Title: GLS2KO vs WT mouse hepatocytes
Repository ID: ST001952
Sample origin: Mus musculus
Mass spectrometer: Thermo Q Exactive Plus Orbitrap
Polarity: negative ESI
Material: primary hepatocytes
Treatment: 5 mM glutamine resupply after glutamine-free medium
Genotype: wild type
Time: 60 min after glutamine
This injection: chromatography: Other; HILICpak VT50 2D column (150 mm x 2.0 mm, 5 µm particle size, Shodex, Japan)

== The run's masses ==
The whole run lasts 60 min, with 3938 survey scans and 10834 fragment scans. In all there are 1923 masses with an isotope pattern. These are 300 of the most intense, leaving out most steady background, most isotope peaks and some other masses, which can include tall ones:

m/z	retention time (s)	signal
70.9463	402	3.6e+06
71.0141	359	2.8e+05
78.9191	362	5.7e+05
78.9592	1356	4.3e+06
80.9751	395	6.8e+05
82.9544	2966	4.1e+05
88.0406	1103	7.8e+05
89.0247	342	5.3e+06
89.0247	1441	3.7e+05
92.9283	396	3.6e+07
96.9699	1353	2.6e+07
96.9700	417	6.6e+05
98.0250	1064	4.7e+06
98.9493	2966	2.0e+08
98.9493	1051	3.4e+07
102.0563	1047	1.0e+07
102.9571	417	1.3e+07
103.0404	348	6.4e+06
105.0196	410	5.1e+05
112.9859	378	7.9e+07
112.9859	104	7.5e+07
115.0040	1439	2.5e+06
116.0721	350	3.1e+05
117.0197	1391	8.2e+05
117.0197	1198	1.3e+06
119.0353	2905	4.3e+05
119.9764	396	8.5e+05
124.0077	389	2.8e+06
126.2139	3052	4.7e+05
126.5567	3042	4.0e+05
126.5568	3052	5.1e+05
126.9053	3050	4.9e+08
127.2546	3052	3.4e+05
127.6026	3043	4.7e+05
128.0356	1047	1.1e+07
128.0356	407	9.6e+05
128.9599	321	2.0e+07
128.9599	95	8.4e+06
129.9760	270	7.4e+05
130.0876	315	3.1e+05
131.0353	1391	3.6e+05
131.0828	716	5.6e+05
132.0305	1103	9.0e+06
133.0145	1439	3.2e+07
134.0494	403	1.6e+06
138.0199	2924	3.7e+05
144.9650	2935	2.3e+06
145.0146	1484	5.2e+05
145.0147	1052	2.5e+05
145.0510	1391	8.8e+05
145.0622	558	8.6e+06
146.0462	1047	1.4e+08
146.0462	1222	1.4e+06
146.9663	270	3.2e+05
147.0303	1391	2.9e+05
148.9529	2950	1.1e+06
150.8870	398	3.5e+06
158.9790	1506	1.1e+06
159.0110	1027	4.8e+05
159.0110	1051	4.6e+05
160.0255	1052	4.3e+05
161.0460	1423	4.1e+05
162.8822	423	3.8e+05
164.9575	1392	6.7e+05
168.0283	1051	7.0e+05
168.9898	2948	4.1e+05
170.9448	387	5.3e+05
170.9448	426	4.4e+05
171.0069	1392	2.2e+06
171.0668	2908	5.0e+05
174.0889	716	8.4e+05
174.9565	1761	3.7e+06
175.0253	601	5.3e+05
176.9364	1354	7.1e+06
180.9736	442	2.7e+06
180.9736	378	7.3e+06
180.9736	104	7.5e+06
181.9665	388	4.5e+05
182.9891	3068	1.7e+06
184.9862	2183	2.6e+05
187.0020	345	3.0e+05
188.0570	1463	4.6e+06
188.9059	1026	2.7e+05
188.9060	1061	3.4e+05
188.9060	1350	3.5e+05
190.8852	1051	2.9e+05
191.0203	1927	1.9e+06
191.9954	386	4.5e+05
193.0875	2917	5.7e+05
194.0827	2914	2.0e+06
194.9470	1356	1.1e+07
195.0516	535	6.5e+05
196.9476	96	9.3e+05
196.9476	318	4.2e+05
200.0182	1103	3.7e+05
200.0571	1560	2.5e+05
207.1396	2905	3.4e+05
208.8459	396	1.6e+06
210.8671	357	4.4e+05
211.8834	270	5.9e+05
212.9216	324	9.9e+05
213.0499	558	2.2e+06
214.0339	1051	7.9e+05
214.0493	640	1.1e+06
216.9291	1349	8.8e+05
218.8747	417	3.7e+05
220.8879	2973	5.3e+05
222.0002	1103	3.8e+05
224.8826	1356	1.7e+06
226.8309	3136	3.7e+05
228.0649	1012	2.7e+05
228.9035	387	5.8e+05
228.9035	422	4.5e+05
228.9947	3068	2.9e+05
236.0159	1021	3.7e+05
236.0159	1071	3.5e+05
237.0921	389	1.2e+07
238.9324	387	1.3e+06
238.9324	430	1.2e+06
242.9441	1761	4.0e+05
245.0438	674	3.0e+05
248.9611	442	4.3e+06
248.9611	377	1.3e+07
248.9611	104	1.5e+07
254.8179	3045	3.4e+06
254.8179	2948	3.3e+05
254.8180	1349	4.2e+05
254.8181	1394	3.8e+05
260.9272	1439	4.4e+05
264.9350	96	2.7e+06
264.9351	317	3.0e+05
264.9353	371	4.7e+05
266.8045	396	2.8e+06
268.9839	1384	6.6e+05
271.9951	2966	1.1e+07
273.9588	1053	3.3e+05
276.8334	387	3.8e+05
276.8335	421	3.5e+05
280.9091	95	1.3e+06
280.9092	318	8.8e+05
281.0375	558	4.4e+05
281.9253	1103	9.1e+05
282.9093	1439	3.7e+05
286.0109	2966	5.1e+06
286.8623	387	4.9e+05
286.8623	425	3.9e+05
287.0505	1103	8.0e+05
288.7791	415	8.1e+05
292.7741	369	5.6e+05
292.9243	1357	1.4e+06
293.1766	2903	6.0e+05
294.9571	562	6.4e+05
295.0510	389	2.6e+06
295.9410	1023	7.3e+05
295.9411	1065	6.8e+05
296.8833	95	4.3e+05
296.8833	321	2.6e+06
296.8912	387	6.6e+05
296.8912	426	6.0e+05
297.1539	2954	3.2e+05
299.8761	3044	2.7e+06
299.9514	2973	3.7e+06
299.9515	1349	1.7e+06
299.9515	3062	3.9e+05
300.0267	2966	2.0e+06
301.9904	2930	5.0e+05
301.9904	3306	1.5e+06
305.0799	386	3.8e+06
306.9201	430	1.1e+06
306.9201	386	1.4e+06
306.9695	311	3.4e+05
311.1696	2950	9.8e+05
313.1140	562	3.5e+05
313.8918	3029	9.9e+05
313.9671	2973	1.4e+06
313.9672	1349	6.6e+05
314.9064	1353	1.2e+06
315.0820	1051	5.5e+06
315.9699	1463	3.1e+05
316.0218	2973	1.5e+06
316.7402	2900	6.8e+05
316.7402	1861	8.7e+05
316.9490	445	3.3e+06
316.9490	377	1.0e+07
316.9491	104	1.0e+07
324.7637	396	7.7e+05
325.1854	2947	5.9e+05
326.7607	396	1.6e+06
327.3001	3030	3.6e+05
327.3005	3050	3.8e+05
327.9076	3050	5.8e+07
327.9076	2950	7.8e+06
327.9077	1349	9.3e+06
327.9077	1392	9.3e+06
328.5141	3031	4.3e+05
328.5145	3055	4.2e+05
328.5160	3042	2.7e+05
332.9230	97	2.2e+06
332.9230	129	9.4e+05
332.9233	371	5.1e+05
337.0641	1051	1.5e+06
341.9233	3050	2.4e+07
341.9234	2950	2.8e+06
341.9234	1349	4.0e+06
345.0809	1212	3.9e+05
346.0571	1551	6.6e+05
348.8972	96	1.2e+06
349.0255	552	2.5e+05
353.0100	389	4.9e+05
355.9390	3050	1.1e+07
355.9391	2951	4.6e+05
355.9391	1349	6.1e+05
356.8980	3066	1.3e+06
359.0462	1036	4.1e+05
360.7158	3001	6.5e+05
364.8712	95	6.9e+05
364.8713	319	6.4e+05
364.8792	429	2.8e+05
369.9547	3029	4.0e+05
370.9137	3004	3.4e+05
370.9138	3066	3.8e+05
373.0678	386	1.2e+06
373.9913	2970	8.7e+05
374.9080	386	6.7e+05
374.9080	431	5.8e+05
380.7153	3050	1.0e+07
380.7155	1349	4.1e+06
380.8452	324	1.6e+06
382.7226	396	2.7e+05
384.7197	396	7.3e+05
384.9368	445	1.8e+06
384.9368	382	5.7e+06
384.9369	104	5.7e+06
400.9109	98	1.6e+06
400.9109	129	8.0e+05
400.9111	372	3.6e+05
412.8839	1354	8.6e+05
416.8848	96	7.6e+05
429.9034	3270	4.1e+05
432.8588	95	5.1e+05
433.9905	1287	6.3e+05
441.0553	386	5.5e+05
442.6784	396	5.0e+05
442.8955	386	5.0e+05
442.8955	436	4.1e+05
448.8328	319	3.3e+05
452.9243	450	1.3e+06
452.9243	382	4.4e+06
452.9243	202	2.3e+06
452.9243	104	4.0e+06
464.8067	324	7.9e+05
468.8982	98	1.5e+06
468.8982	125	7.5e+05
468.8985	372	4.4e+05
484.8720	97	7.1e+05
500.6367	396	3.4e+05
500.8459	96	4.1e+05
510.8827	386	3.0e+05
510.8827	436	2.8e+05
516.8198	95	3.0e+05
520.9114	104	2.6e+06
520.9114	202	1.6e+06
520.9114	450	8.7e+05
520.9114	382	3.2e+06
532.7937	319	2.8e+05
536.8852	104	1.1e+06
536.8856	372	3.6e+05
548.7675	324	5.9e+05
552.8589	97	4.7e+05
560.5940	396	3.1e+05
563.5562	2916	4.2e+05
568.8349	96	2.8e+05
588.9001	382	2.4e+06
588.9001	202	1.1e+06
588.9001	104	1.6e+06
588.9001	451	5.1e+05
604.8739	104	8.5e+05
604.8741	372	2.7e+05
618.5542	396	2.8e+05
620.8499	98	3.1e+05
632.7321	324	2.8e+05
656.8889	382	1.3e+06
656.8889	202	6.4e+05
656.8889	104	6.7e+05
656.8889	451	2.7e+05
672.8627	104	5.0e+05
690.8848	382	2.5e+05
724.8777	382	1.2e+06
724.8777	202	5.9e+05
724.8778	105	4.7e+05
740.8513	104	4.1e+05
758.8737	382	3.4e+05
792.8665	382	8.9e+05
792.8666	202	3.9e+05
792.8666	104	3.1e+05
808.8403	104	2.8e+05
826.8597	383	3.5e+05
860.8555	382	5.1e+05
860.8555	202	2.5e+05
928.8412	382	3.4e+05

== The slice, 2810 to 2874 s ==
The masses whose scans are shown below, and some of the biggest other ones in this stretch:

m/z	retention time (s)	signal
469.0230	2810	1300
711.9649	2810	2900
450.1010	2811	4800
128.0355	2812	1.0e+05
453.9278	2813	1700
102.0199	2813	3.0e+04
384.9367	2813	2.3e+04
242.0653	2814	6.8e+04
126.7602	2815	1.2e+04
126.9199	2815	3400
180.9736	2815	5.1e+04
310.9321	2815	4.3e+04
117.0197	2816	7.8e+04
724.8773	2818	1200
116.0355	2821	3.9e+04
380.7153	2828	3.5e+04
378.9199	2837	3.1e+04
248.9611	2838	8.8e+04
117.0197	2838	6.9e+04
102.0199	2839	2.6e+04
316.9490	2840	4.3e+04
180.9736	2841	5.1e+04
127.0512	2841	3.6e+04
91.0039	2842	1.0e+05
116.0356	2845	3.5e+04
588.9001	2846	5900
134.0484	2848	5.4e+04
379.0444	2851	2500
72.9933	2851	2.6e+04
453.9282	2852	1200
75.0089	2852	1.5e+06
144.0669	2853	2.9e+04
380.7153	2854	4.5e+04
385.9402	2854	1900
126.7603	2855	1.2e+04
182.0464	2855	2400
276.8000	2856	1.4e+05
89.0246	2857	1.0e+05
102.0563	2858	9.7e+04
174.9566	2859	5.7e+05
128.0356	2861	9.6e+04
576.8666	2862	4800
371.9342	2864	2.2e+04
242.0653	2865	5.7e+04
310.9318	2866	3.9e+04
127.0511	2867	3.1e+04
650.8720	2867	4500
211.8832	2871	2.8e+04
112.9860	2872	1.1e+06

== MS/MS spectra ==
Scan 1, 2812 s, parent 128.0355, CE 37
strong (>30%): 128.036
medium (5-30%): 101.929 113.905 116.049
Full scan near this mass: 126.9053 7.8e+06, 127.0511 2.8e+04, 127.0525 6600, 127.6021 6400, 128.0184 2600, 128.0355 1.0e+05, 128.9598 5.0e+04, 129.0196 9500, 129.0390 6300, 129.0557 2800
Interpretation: Tentative composition C5H6NO3-.

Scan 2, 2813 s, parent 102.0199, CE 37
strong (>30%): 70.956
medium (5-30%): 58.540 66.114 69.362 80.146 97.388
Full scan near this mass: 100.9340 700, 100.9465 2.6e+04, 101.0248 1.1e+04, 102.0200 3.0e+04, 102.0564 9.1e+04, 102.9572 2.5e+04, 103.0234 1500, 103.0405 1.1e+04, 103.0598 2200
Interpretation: Composition C3H4NO3-; not identified further. This scan alone may not settle the call. Some main peaks are unassigned, so the spectrum may be mixed. The spectrum may be mixed.

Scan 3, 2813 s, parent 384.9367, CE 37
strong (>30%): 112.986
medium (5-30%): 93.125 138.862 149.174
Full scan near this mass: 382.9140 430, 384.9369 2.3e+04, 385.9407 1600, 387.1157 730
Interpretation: Reads as inorganic or metal-containing ion. Confidence 0.65.

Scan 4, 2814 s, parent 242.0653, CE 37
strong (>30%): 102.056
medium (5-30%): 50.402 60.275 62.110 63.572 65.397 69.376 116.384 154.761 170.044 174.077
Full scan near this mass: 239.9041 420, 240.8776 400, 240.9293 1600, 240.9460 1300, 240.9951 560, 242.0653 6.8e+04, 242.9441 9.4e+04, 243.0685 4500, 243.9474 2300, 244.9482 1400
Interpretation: C8H13NNaO6-; most likely C7H13NO4 as [M-H+HCOONa]-. No structure assigned. Confidence 0.92. Class: Carboxylic acids and derivatives. Another ion of the same compound would help confirm this.
Peaks:
- m/z 102.056 C4H8NO2-
- m/z 170.044 C5H9NNaO4-
- m/z 174.077 C7H12NO4-

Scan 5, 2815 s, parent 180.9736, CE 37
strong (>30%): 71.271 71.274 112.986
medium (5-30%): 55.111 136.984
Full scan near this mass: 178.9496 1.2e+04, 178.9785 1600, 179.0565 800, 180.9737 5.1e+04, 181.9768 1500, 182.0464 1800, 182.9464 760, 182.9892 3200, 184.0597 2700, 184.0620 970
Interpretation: Composition C3HF3NaO4-; not identified further. Another ion of the same compound would help confirm this. Some main peaks are unassigned, so the spectrum may be mixed.

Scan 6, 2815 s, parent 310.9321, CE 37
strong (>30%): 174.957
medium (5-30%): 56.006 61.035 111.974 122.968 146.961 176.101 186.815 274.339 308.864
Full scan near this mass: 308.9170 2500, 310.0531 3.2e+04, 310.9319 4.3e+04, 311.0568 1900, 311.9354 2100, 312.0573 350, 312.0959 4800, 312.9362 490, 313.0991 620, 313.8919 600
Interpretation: Reads as inorganic or metal-containing ion. Confidence 0.65.

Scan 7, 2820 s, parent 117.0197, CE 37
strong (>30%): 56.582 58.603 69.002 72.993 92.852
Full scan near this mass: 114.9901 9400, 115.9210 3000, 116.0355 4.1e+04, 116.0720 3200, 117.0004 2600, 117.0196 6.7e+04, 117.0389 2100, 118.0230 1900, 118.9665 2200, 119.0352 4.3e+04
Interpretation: Composition C4H5O4-; not identified further. This scan alone may not settle the call. Some main peaks are unassigned, so the spectrum may be mixed.

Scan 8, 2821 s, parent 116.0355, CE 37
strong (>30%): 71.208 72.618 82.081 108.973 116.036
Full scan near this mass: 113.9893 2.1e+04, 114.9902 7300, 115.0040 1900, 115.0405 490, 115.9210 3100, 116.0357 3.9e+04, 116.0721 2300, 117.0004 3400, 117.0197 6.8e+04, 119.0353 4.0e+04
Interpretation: Composition C4H6NO3-; not identified further. This scan alone may not settle the call. Some main peaks are unassigned, so the spectrum may be mixed.

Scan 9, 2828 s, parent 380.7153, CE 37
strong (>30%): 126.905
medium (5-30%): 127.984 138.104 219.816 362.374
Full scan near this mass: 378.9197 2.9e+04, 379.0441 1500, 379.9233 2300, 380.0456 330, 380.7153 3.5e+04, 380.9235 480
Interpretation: Reads as inorganic or metal-containing ion. Confidence 0.65.

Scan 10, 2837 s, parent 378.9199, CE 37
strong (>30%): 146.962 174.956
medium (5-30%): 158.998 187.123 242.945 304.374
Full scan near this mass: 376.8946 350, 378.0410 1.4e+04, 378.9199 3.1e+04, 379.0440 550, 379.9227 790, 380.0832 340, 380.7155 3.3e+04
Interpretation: Reads as inorganic or metal-containing ion. Confidence 0.80.

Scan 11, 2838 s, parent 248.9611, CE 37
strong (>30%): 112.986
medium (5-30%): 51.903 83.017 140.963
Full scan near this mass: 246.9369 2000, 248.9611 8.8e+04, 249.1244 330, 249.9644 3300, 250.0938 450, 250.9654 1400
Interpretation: Reads as inorganic or metal-containing ion. Confidence 0.65.

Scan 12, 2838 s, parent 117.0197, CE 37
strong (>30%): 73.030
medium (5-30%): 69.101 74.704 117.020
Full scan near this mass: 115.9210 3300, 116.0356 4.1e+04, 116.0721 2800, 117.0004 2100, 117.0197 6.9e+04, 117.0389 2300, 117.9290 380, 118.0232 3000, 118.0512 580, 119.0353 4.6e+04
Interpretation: Composition C4H5O4-; not identified further. This scan alone may not settle the call. Confidence 0.98.
Peaks:
- m/z 73.030 C3H5O2-
- m/z 117.020 precursor

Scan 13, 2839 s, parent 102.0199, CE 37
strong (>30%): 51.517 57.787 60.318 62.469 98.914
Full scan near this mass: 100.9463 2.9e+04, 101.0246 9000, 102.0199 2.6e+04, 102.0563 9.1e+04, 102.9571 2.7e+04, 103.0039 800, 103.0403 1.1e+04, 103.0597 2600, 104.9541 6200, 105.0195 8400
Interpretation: Tentative composition C3H4NO3-. This scan alone may not settle the call. Some main peaks are unassigned, so the spectrum may be mixed. The spectrum may be mixed.

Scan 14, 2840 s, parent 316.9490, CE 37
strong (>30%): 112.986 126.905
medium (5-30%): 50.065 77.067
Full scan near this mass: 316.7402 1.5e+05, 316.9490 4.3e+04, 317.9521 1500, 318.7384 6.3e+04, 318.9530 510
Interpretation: Reads as inorganic or metal-containing ion. Confidence 0.65. The spectrum may be mixed.

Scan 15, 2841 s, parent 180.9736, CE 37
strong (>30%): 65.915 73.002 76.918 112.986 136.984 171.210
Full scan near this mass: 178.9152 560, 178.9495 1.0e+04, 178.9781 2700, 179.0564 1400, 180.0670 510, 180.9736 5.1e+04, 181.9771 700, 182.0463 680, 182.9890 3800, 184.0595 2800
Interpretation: Reads as inorganic or metal-containing ion. Confidence 0.65.

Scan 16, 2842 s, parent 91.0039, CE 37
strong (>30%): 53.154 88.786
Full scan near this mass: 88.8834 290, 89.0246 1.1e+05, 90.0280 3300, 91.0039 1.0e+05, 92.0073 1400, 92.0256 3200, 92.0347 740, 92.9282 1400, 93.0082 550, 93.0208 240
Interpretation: Tentative composition C2H3O4-. This scan alone may not settle the call. Some main peaks are unassigned, so the spectrum may be mixed.

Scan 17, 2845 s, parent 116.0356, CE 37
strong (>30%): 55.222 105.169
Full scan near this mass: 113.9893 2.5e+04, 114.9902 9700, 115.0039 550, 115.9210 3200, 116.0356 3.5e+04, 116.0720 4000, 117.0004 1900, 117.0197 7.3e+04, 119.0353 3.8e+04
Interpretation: Tentative composition C4H6NO3-. This scan alone may not settle the call. Some main peaks are unassigned, so the spectrum may be mixed.

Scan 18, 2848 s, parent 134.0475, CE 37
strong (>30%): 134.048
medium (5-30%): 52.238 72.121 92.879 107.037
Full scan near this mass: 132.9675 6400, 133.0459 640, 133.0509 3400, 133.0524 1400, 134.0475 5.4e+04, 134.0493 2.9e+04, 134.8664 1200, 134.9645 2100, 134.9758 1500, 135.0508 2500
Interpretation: Composition C5H4N5-; not identified further. This scan alone may not settle the call.

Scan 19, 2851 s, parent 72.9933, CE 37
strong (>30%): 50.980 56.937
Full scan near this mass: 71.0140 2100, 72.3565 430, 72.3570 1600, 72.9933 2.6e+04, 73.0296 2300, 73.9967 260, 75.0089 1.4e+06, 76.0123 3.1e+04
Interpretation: Tentative composition C2HO3-. This scan alone may not settle the call. Some main peaks are unassigned, so the spectrum may be mixed.

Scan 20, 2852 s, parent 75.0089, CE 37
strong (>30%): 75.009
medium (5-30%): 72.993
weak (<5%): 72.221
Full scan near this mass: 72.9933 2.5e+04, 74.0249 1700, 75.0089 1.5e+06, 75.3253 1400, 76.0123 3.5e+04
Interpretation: Composition C2H3O3-; not identified further. May be an in-source fragment.

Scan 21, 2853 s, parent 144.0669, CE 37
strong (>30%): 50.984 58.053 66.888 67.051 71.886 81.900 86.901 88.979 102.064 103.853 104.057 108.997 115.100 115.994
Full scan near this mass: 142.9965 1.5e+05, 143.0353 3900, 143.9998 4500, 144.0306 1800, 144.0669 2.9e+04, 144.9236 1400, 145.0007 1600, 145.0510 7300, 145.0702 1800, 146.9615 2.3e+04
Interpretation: Tentative composition C6H10NO3-. Some main peaks are unassigned, so the spectrum may be mixed.

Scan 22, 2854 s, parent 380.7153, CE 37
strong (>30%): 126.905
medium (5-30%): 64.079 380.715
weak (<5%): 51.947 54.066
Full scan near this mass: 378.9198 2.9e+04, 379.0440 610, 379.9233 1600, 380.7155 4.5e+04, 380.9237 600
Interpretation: Reads as inorganic or metal-containing ion. Confidence 0.65.

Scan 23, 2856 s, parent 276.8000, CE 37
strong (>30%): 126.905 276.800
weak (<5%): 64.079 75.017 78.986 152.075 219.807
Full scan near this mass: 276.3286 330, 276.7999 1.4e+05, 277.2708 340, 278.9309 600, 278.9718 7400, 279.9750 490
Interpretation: Reads as inorganic or metal-containing ion. Confidence 0.65.

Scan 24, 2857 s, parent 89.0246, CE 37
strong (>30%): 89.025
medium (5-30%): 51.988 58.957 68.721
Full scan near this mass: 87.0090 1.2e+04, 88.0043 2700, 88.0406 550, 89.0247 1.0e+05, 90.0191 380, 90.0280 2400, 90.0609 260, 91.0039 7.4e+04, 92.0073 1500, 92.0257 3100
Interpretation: Tentative composition C3H5O3-. This scan alone may not settle the call.

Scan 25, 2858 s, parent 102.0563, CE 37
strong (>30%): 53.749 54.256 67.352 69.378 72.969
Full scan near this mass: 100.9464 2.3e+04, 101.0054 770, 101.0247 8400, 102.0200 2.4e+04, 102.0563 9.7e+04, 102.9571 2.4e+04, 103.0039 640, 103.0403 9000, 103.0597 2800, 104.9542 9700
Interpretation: Tentative composition C4H8NO2-. This scan alone may not settle the call. Some main peaks are unassigned, so the spectrum may be mixed.

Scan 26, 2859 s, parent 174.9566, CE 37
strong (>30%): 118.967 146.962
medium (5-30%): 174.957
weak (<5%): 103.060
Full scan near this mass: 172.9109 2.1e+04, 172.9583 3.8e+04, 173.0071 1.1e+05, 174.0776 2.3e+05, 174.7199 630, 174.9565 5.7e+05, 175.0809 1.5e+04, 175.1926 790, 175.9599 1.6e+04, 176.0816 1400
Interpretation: Reads as inorganic or metal-containing ion. Confidence 0.80.

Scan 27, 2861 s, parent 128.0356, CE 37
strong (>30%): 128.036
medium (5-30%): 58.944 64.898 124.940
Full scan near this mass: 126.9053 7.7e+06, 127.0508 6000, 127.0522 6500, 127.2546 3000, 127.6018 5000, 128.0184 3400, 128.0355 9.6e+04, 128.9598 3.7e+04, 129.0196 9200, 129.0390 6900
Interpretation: Tentative composition C5H6NO3-.

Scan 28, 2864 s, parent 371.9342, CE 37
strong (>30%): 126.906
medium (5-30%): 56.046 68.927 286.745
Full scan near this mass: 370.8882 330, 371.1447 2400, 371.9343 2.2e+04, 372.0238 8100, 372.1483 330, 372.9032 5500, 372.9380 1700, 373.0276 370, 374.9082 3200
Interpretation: Reads as inorganic or metal-containing ion. Confidence 0.65.

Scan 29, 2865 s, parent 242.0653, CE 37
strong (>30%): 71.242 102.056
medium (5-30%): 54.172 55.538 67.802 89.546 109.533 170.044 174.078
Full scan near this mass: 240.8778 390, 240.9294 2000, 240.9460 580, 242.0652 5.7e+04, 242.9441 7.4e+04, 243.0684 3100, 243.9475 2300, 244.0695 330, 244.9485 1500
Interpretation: C8H13NNaO6-; most likely C7H13NO4 as [M-H+HCOONa]-. No structure assigned. Confidence 0.92. Class: Carboxylic acids and derivatives. Another ion of the same compound would help confirm this.
Peaks:
- m/z 102.056 C4H8NO2-
- m/z 170.044 C5H9NNaO4-
- m/z 174.078 C7H12NO4-

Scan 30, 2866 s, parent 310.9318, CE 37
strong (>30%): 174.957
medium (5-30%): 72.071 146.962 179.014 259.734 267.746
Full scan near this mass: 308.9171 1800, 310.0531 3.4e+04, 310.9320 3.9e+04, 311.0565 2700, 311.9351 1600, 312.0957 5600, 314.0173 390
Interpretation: Reads as inorganic or metal-containing ion. Confidence 0.65.

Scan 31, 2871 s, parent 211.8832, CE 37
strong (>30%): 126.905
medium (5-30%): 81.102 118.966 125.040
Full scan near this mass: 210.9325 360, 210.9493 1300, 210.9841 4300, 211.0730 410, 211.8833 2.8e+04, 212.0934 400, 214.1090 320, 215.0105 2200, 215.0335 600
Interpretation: Reads as inorganic or metal-containing ion. Confidence 0.65.

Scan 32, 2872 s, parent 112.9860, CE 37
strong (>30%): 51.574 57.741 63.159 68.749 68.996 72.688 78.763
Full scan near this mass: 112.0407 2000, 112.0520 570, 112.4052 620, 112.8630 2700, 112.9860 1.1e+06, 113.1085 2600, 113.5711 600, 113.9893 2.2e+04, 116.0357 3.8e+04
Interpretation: Composition C2F3O2-; not identified further. This scan alone may not settle the call. Some main peaks are unassigned, so the spectrum may be mixed.

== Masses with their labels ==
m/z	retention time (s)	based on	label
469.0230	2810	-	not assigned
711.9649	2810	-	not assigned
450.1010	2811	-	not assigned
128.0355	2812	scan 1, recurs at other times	tentatively C5H6NO3- (perhaps background, or a peak's tail)
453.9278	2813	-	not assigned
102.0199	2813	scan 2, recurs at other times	probably C3H4NO3- (the spectrum may be mixed) (perhaps background, or a peak's tail)
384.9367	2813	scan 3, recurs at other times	probably an inorganic or metal-containing ion (perhaps background, or a peak's tail)
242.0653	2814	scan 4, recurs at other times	probably C7H13NO4 [M-H+HCOONa]- (perhaps background, or a peak's tail)
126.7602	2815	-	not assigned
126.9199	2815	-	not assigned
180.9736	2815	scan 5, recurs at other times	probably C3HF3NaO4- (the spectrum may be mixed) (perhaps background, or a peak's tail)
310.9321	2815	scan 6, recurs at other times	probably an inorganic or metal-containing ion (perhaps background, or a peak's tail)
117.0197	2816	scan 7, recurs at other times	probably C4H5O4- (the spectrum may be mixed) (perhaps background, or a peak's tail)
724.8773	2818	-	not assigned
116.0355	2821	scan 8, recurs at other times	probably C4H6NO3- (the spectrum may be mixed) (perhaps background, or a peak's tail)
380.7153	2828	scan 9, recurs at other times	probably an inorganic or metal-containing ion (perhaps background, or a peak's tail)
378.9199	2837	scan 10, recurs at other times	probably an inorganic or metal-containing ion (perhaps background, or a peak's tail)
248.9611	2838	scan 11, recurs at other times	probably an inorganic or metal-containing ion (perhaps background, or a peak's tail)
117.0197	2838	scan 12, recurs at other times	probably C4H5O4- (perhaps background, or a peak's tail)
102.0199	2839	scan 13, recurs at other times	tentatively C3H4NO3- (the spectrum may be mixed) (perhaps background, or a peak's tail)
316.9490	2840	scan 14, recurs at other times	probably an inorganic or metal-containing ion (perhaps background, or a peak's tail)
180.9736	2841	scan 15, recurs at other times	probably an inorganic or metal-containing ion (perhaps background, or a peak's tail)
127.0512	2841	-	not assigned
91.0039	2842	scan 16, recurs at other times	tentatively C2H3O4- (the spectrum may be mixed) (perhaps background, or a peak's tail)
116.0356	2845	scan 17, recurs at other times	tentatively C4H6NO3- (the spectrum may be mixed) (perhaps background, or a peak's tail)
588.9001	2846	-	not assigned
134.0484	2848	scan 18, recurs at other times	probably C5H4N5- (perhaps background, or a peak's tail)
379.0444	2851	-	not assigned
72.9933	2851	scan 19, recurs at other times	tentatively C2HO3- (the spectrum may be mixed) (perhaps background, or a peak's tail)
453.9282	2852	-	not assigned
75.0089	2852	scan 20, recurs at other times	probably C2H3O3- (perhaps background, or a peak's tail)
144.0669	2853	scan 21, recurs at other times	tentatively C6H10NO3- (the spectrum may be mixed) (perhaps background, or a peak's tail)
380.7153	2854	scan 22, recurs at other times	probably an inorganic or metal-containing ion (perhaps background, or a peak's tail)
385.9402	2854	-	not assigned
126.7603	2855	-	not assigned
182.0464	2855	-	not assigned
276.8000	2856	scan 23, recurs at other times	probably an inorganic or metal-containing ion (perhaps background, or a peak's tail)
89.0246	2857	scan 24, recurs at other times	tentatively C3H5O3- (perhaps background, or a peak's tail)
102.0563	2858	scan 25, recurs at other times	tentatively C4H8NO2- (the spectrum may be mixed) (perhaps background, or a peak's tail)
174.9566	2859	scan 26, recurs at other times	probably an inorganic or metal-containing ion (perhaps background, or a peak's tail)
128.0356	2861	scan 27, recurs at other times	tentatively C5H6NO3- (perhaps background, or a peak's tail)
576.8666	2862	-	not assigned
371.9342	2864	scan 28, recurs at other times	probably an inorganic or metal-containing ion (perhaps background, or a peak's tail)
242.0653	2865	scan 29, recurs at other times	probably C7H13NO4 [M-H+HCOONa]- (perhaps background, or a peak's tail)
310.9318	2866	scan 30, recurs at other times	probably an inorganic or metal-containing ion (perhaps background, or a peak's tail)
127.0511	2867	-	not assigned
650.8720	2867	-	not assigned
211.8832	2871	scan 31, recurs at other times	probably an inorganic or metal-containing ion (perhaps background, or a peak's tail)
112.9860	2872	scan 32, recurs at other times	probably C2F3O2- (the spectrum may be mixed) (perhaps background, or a peak's tail)